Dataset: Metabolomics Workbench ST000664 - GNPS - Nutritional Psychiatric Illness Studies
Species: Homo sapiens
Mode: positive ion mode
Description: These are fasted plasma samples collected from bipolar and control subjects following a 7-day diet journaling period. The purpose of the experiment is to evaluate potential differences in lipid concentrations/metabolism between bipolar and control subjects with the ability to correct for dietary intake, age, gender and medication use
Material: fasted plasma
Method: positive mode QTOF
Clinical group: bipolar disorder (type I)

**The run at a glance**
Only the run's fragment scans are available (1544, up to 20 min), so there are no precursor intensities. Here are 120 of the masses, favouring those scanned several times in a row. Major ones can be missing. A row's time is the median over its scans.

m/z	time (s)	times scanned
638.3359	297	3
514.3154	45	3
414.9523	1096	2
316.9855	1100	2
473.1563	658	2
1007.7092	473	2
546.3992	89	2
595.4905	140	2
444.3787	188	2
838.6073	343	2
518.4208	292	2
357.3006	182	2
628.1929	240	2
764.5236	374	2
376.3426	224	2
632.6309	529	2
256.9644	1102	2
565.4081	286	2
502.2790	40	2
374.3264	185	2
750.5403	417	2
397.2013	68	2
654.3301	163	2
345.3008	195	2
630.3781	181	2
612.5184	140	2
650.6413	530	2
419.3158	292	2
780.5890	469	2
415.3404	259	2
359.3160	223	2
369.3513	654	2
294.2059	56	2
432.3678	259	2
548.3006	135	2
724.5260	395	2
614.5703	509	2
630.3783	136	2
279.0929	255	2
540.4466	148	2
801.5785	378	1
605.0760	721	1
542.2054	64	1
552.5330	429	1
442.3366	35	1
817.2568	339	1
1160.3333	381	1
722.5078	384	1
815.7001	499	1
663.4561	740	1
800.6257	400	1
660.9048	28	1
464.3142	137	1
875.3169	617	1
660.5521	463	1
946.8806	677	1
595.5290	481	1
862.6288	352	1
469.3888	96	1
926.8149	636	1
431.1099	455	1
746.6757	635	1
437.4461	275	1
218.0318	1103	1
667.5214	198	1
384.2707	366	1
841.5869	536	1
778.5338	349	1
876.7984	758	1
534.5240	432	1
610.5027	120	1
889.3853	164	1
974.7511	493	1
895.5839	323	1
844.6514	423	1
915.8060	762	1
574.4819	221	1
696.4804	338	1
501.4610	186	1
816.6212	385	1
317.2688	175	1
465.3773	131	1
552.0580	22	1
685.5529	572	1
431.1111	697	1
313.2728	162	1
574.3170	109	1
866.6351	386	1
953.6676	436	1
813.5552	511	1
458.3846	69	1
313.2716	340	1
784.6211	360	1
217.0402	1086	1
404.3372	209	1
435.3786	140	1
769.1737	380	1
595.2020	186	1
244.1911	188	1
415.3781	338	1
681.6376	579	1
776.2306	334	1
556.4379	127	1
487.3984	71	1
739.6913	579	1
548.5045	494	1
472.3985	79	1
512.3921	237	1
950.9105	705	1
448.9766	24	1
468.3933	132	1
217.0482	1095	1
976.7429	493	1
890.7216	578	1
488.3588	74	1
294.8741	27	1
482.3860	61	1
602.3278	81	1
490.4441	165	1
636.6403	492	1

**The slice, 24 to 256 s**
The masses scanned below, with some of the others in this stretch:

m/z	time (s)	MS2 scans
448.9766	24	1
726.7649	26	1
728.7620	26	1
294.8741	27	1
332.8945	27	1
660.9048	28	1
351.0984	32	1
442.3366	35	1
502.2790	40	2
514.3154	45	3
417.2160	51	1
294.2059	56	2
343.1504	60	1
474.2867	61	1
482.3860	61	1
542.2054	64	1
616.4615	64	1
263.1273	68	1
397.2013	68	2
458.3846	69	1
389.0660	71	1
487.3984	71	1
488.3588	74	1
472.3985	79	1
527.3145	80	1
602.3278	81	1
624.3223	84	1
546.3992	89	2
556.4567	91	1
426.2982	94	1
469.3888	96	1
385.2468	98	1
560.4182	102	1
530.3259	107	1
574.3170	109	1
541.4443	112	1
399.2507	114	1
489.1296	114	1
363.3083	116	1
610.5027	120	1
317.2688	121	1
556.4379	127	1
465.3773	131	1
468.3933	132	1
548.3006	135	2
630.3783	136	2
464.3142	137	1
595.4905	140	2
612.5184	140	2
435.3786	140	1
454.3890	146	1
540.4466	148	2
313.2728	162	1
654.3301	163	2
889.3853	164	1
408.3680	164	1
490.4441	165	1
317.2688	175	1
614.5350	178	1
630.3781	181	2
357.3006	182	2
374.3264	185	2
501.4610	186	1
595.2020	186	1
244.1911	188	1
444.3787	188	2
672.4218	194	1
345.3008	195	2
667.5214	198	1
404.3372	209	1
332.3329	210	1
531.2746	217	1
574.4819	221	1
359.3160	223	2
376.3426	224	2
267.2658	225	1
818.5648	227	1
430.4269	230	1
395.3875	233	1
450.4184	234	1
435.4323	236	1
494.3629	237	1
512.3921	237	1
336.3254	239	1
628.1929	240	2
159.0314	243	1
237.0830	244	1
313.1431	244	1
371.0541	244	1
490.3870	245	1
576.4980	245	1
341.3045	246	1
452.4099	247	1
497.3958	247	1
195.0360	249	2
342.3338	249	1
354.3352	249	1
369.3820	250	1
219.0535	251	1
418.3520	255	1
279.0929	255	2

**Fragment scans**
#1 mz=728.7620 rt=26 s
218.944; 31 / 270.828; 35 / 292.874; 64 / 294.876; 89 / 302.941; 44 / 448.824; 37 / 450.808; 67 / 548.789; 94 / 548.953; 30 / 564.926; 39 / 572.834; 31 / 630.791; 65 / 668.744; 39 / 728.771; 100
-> Neutral losses: C2H4O2 to 668.744, H3PO4 to 630.791.

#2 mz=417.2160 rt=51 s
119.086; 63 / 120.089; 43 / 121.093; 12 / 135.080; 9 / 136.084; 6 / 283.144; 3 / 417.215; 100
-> Ranked ion formulas (unconfirmed): C26H29N2O3+ 0.72; C18H33N4O5S+ 0.14. The first would be C26H28N2O3 as [M+H]+. Assuming C26H29N2O3+: fragments: 283.144 C17H19N2O2+, 135.080 C9H11O+, 119.086 C9H11+.

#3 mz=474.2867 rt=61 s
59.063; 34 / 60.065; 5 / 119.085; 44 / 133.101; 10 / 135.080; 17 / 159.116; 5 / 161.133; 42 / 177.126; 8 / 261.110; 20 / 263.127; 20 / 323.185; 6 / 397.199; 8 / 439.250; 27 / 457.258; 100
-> Neutral losses: H2O + NH3 to 439.250. Fragments with one fitting formula: 161.133 C12H17+, 119.085 C9H11+.

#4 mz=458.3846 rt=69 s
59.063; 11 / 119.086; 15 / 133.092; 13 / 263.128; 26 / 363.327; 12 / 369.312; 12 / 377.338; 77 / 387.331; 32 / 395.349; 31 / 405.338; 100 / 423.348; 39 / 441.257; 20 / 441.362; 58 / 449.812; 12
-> Best ion formula, uncertain: C26H52NO5+.

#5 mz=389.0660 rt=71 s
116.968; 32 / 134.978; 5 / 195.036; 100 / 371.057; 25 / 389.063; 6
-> Possibly a dimer of the ion at 195.036. Neutral losses: H2O to 371.057. Ranked ion formulas (unconfirmed): C13H18N4O6PS+ 0.11.

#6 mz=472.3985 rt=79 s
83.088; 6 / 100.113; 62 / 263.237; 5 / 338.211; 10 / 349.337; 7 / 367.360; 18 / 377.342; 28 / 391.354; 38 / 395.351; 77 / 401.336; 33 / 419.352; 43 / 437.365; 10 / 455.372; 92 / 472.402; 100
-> Composition C27H54NO5+; not identified further.
Annotated peaks: m/z 472.402 C27H54NO5+ (precursor); m/z 455.372 C27H51O5+; m/z 437.365 C27H49O4+; m/z 419.352 C27H47O3+; m/z 395.351 C25H47O3+; m/z 377.342 C25H45O2+; m/z 367.360 C24H47O2+

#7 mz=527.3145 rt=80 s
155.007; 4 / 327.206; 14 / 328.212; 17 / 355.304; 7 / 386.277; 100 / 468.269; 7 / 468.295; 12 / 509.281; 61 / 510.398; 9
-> Best ion formula, uncertain: C28H48O7P+. Another ion of the same compound would help confirm this.

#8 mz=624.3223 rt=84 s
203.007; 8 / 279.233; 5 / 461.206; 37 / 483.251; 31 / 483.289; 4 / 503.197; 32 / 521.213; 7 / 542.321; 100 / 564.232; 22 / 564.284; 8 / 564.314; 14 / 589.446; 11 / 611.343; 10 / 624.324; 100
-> A weak lead: PC 22:4;O, C30H52NO9P, [M+Na]+.
Annotated peaks: m/z 624.324 C30H52NNaO9P+ (precursor); m/z 542.321 C26H50NNaO7P+; m/z 461.206 C23H35NaO6P+; m/z 279.233 C18H31O2+

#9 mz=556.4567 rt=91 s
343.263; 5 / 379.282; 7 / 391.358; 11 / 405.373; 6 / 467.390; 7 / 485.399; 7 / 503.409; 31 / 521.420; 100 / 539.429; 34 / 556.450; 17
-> Best ion formula, uncertain: C32H62NO6+.
Annotated peaks: m/z 539.429 C32H59O6+; m/z 521.420 C32H57O5+; m/z 503.409 C32H55O4+; m/z 485.399 C32H53O3+; m/z 467.390 C32H51O2+; m/z 405.373 C27H49O2+; m/z 391.358 C26H47O2+
Ranked candidates for C32H58O6 [M+NH4]+: 13,20-dioxodotriacontanedioic acid, O=C(O)CCCCCCCCCCCC(=O)CCCCCCC(=O)CCCCCCCCCCCC(=O)O, p=0.34; other, p=0.66

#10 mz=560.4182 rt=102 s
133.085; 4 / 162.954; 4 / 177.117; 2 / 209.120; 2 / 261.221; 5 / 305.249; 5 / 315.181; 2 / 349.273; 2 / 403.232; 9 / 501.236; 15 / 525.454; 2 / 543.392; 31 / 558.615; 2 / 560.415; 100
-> Ion C30H58NO8+, likely [M+NH4]+ of C30H54O8; structure open.
Annotated peaks: m/z 560.415 C30H58NO8+ (precursor); m/z 543.392 C30H55O8+; m/z 403.232 C20H35O8+; m/z 315.181 C16H27O6+; m/z 305.249 C20H33O2+; m/z 261.221 C18H29O+
Ranked candidates for C30H54O8 [M+NH4]+: CCCCCCCCCCc1ccc(OCCOCCOCCOCCOCCOCCOCCO)cc1 (in silico), p=0.11; CCCCCCCC(C)(C)c1ccc(OCCOCCOCCOCCOCCOCCOCCO)cc1 (in silico), p=0.04; other, p=0.85

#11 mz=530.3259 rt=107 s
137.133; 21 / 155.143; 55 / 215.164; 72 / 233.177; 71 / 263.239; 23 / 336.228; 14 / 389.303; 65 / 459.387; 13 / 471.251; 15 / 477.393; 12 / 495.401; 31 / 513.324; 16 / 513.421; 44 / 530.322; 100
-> Level 3: LPE 22:4 | C27H48NO7P | [M+H]+.
Annotated peaks: m/z 530.322 C27H49NO7P+ (precursor); m/z 513.324 C27H48NO6P+•; m/z 471.251 C24H40O7P+; m/z 389.303 C25H41O3+; m/z 263.239 C18H31O+; m/z 233.177 C12H25O4+; m/z 215.164 C12H23O3+; m/z 155.143 C10H19O+; m/z 137.133 C10H17+

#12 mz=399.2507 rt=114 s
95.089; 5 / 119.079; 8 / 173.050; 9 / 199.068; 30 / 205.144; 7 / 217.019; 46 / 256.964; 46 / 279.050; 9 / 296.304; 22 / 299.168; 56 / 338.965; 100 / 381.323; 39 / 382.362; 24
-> Best ion formula, uncertain: C18H40O7P+. A better scan would help confirm this.

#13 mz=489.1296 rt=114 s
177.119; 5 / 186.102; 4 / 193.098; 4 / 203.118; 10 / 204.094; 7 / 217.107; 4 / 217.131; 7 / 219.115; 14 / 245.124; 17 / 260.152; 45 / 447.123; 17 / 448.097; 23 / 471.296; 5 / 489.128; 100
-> [M+H]+ of C21H21ClN6O6, probably C=CCN(CC=C)c1cc(NC(C)=O)c(N=Nc2c(Cl)cc([N+](=O)[O-])cc2[N+](=O)[O-])cc1OC. Likely class: Benzene and substituted derivatives.
Annotated peaks: m/z 489.128 C21H22ClN6O6+ (precursor); m/z 245.124 C9H17N4O4+; m/z 217.107 C10H17O5+; m/z 204.094 C16H12+•; m/z 203.118 C12H15N2O+
Ranked candidates for C21H21ClN6O6 [M+H]+: C=CCN(CC=C)c1cc(NC(C)=O)c(N=Nc2c(Cl)cc([N+](=O)[O-])cc2[N+](=O)[O-])cc1OC, p=0.71; other, p=0.29

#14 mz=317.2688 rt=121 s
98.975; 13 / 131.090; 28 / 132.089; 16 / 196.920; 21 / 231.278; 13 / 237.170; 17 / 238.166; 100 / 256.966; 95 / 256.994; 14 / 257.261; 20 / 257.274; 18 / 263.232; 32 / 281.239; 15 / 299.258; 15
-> Best ion formula, uncertain: C18H37O4+. The call may need more than this one scan. Some main peaks are unassigned, so the spectrum may be mixed.

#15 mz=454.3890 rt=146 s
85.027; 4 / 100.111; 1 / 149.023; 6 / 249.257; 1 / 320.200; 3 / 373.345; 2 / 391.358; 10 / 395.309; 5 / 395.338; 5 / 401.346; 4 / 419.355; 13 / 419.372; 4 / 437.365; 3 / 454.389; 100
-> Best ion formula, uncertain: C27H52NO4+.
Annotated peaks: m/z 454.389 C27H52NO4+ (precursor); m/z 437.365 C27H49O4+; m/z 419.355 C27H47O3+; m/z 401.346 C27H45O2+; m/z 391.358 C26H47O2+; m/z 100.111 C6H14N+

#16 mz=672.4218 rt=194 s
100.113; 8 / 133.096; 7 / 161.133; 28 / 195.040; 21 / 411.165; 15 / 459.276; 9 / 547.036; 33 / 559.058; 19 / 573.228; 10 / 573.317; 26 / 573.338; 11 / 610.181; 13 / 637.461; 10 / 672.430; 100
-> Fragments with one fitting formula: 161.133 C12H17+, 100.113 C6H14N+.

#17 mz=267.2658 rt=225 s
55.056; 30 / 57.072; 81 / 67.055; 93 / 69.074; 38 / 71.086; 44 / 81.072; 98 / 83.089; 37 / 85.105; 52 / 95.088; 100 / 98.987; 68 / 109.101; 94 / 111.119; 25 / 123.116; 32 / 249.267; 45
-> Composition C18H35O+; not identified further. A better scan would help confirm this.

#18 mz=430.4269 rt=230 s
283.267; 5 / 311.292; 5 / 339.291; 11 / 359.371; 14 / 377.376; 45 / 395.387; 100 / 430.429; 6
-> Ion C26H56NO3+, likely [M+NH4]+ of C26H52O3; structure open. Likely class: Fatty Acyls. A better scan would help confirm this.
Annotated peaks: m/z 430.429 C26H56NO3+ (precursor); m/z 395.387 C26H51O2+; m/z 359.371 C26H47+
Ranked candidates for C26H52O3 [M+NH4]+: 9-hydroxyhexacosanoic acid, CCCCCCCCCCCCCCCCCC(O)CCCCCCCC(=O)O, p=0.05; 12-hydroxyhexacosanoic acid, CCCCCCCCCCCCCCC(O)CCCCCCCCCCC(=O)O, p=0.03; 20-hydroxyhexacosanoic acid, CCCCCCC(O)CCCCCCCCCCCCCCCCCCC(=O)O, p=0.03; other, p=0.89

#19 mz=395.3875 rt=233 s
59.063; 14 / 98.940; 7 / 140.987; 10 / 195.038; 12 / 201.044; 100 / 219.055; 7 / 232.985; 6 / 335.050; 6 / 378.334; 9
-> Best ion formula, uncertain: C26H51O2+. A better scan would help confirm this.

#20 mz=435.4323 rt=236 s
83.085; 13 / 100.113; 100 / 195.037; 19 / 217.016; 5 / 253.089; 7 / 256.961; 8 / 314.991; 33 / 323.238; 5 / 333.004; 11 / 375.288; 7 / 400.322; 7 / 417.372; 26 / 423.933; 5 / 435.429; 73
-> Best ion formula, uncertain: C28H55N2O+. A better scan would help confirm this.
Annotated peaks: m/z 435.429 C28H55N2O+ (precursor); m/z 100.113 C6H14N+; m/z 83.085 C6H11+

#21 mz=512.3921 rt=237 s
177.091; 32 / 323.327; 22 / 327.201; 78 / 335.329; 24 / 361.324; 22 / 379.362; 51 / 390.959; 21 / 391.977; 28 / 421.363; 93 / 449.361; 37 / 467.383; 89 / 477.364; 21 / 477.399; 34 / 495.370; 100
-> Best ion formula, uncertain: C29H54NO6+. A better scan would help confirm this.

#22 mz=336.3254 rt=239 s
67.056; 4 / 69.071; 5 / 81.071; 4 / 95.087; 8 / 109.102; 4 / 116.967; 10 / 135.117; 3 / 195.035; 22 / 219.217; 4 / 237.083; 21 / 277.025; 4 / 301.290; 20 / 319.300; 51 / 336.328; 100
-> Best ion formula, uncertain: C22H42NO+.
Annotated peaks: m/z 336.328 C22H42NO+ (precursor); m/z 319.300 C22H39O+; m/z 301.290 C22H37+; m/z 135.117 C10H15+; m/z 109.102 C8H13+; m/z 95.087 C7H11+; m/z 81.071 C6H9+; m/z 69.071 C5H9+

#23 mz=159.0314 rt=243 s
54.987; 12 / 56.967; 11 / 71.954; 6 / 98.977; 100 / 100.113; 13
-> Reads as inorganic or metal-containing ion.

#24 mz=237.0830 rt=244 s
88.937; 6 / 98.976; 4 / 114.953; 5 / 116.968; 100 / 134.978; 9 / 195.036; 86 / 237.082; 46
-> Reads as inorganic or metal-containing ion.

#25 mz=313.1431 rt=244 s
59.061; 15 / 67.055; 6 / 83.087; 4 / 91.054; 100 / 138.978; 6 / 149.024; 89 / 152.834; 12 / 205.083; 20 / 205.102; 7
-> [M+H]+ of C19H20O4; probably Benzyl butyl phthalate, CCCCOC(=O)c1ccccc1C(=O)OCc1ccccc1 or a near isomer. Likely class: Benzene and substituted derivatives.
Annotated peaks: m/z 205.102 C16H13+; m/z 149.024 C8H5O3+; m/z 91.054 C7H7+; m/z 83.087 C6H11+; m/z 67.055 C5H7+
Ranked candidates for C19H20O4 [M+H]+: Benzyl butyl phthalate, CCCCOC(=O)c1ccccc1C(=O)OCc1ccccc1, p=0.45; other, p=0.55

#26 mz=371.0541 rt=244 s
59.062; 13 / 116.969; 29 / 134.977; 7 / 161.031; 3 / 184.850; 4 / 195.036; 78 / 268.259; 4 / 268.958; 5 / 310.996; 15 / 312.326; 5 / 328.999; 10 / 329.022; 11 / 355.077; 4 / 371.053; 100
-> Reads as metal adduct ion. A better scan would help confirm this.

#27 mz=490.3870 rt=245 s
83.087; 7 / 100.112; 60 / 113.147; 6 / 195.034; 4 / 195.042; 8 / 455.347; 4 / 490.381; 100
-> Fragments with one fitting formula: 100.112 C6H14N+, 83.087 C6H11+.

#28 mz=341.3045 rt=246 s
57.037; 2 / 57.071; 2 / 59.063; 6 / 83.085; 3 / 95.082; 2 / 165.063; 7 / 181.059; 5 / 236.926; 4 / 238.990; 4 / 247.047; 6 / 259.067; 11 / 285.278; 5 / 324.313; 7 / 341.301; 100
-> Fragments with one fitting formula: 83.085 C6H11+, 57.071 C4H9+.

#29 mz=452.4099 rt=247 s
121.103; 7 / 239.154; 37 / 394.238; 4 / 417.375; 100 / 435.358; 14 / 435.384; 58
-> Best ion formula, uncertain: C28H54NO3+.
Annotated peaks: m/z 435.384 C28H51O3+; m/z 417.375 C28H49O2+; m/z 121.103 C9H13+

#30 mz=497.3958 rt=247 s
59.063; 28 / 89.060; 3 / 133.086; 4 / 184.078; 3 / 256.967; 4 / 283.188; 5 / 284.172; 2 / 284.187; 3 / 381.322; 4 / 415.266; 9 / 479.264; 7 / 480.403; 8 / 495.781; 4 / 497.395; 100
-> Best ion formula, uncertain: C28H53N2O5+. Another ion of the same compound would help confirm this.

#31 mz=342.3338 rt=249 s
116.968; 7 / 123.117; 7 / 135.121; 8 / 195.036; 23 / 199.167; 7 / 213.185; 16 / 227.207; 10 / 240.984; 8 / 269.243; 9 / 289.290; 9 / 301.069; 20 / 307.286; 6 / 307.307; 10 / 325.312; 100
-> Composition C21H44NO2+; not identified further. A better scan would help confirm this.
Annotated peaks: m/z 325.312 C21H41O2+; m/z 289.290 C21H37+; m/z 213.185 C13H25O2+; m/z 123.117 C9H15+

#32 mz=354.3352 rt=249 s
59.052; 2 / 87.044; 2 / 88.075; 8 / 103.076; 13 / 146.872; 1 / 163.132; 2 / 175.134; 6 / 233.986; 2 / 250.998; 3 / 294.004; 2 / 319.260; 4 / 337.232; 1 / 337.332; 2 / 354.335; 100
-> Composition C22H44NO2+; not identified further. A better scan would help confirm this.

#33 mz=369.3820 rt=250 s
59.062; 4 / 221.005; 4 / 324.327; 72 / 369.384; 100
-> Ion C23H49N2O+, likely [M+H]+ of C23H48N2O; structure open.
Annotated peaks: m/z 369.384 C23H49N2O+ (precursor); m/z 324.327 C21H42NO+

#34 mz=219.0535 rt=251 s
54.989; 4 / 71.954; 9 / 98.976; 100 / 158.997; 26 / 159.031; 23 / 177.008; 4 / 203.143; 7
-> Reads as metal adduct ion.

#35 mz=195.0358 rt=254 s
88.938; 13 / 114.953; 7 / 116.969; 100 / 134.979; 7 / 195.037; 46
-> Reads as inorganic or metal-containing ion.

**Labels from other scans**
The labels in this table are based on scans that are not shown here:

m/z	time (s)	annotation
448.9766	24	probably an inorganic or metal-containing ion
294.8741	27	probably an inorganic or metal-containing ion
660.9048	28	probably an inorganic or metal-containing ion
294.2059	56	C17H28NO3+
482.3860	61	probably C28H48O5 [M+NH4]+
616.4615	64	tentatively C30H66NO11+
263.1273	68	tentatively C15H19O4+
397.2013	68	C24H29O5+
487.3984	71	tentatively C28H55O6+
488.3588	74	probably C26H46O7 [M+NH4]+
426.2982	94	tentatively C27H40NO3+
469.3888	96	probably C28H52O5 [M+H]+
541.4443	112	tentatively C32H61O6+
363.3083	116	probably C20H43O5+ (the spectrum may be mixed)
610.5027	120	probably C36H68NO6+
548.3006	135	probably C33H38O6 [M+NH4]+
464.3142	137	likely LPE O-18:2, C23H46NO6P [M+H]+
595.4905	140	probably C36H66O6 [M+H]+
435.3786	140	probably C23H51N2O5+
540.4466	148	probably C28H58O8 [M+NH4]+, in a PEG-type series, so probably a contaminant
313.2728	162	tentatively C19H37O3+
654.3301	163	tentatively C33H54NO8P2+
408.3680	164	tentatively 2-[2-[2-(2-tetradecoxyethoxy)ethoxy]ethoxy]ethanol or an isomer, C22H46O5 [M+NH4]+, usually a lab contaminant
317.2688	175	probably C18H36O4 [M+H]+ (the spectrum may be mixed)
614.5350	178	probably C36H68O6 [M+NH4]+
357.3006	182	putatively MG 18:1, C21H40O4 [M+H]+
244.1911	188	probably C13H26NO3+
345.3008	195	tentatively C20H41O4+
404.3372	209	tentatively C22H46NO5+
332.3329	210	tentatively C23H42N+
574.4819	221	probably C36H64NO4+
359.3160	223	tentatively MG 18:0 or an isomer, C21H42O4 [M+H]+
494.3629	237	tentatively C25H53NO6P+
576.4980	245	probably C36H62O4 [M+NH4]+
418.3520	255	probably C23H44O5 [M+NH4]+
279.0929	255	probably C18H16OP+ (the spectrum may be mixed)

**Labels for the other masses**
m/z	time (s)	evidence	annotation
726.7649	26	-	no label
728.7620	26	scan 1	no label
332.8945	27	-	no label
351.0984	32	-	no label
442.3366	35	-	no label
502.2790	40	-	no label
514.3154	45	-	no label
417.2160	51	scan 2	no label
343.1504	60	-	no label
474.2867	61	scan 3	no label
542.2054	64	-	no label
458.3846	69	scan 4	tentatively C26H52NO5+
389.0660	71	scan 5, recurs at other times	no label (perhaps background, or a peak's tail)
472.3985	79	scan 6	C27H54NO5+
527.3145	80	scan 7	tentatively C28H48O7P+
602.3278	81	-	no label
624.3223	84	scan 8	tentatively PC 22:4;O, C30H52NO9P [M+Na]+
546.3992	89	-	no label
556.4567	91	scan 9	tentatively C32H62NO6+
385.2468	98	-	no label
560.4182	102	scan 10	probably C30H54O8 [M+NH4]+
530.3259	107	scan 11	LPE 22:4, C27H48NO7P [M+H]+
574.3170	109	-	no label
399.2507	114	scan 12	tentatively C18H40O7P+
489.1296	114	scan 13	likely C=CCN(CC=C)c1cc(NC(C)=O)c(N=Nc2c(Cl)cc([N+](=O)[O-])cc2[N+](=O)[O-])cc1OC, C21H21ClN6O6 [M+H]+, usually a lab contaminant
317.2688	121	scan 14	tentatively C18H37O4+ (the spectrum may be mixed)
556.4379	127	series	likely an ethoxylated polymer, in a series with steps of C2H4O
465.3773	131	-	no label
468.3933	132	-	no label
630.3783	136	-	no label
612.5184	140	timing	probably [M+NH4]+ of the molecule that gives 595.4905 (C36H66O6)
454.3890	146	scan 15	tentatively C27H52NO4+
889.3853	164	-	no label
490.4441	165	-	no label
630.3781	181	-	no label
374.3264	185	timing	probably [M+NH4]+ of the molecule that gives 357.3006 (putatively MG 18:1)
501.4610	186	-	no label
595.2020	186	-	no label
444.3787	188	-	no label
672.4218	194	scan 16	no label
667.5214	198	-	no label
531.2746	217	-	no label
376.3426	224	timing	probably [M+NH4]+ of the molecule that gives 359.3160 (tentatively MG 18:0 or an isomer)
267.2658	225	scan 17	probably C18H35O+
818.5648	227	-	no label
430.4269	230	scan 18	probably C26H52O3 [M+NH4]+
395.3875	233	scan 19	tentatively C26H51O2+
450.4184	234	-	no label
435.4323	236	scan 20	tentatively C28H55N2O+
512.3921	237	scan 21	tentatively C29H54NO6+
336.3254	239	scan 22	tentatively C22H42NO+
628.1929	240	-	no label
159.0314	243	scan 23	probably an inorganic or metal-containing ion
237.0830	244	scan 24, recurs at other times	probably an inorganic or metal-containing ion (perhaps background, or a peak's tail)
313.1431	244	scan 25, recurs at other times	likely Benzyl butyl phthalate or an isomer, C19H20O4 [M+H]+, usually a lab contaminant (perhaps background, or a peak's tail)
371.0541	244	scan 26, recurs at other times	probably a metal adduct ion (perhaps background, or a peak's tail)
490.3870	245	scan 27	no label
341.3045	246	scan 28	no label
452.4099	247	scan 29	tentatively C28H54NO3+
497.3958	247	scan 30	tentatively C28H53N2O5+
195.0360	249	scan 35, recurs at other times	probably an inorganic or metal-containing ion (perhaps background, or a peak's tail)
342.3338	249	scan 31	probably C21H44NO2+
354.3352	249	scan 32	probably C22H44NO2+
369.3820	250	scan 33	probably C23H48N2O [M+H]+
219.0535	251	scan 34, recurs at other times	probably a metal adduct ion (perhaps background, or a peak's tail)

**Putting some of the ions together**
- At 140 s, 2 masses probably come from one molecule, C36H66O6: 595.4905 [M+H]+ and 612.5184 [M+NH4]+.
- At 182 s, 2 masses probably come from one molecule, putatively MG 18:1 (C21H40O4): 357.3006 [M+H]+ and 374.3264 [M+NH4]+.
- At 223 s, 2 masses probably come from one molecule, tentatively MG 18:0 or an isomer (C21H42O4): 359.3160 [M+H]+ and 376.3426 [M+NH4]+.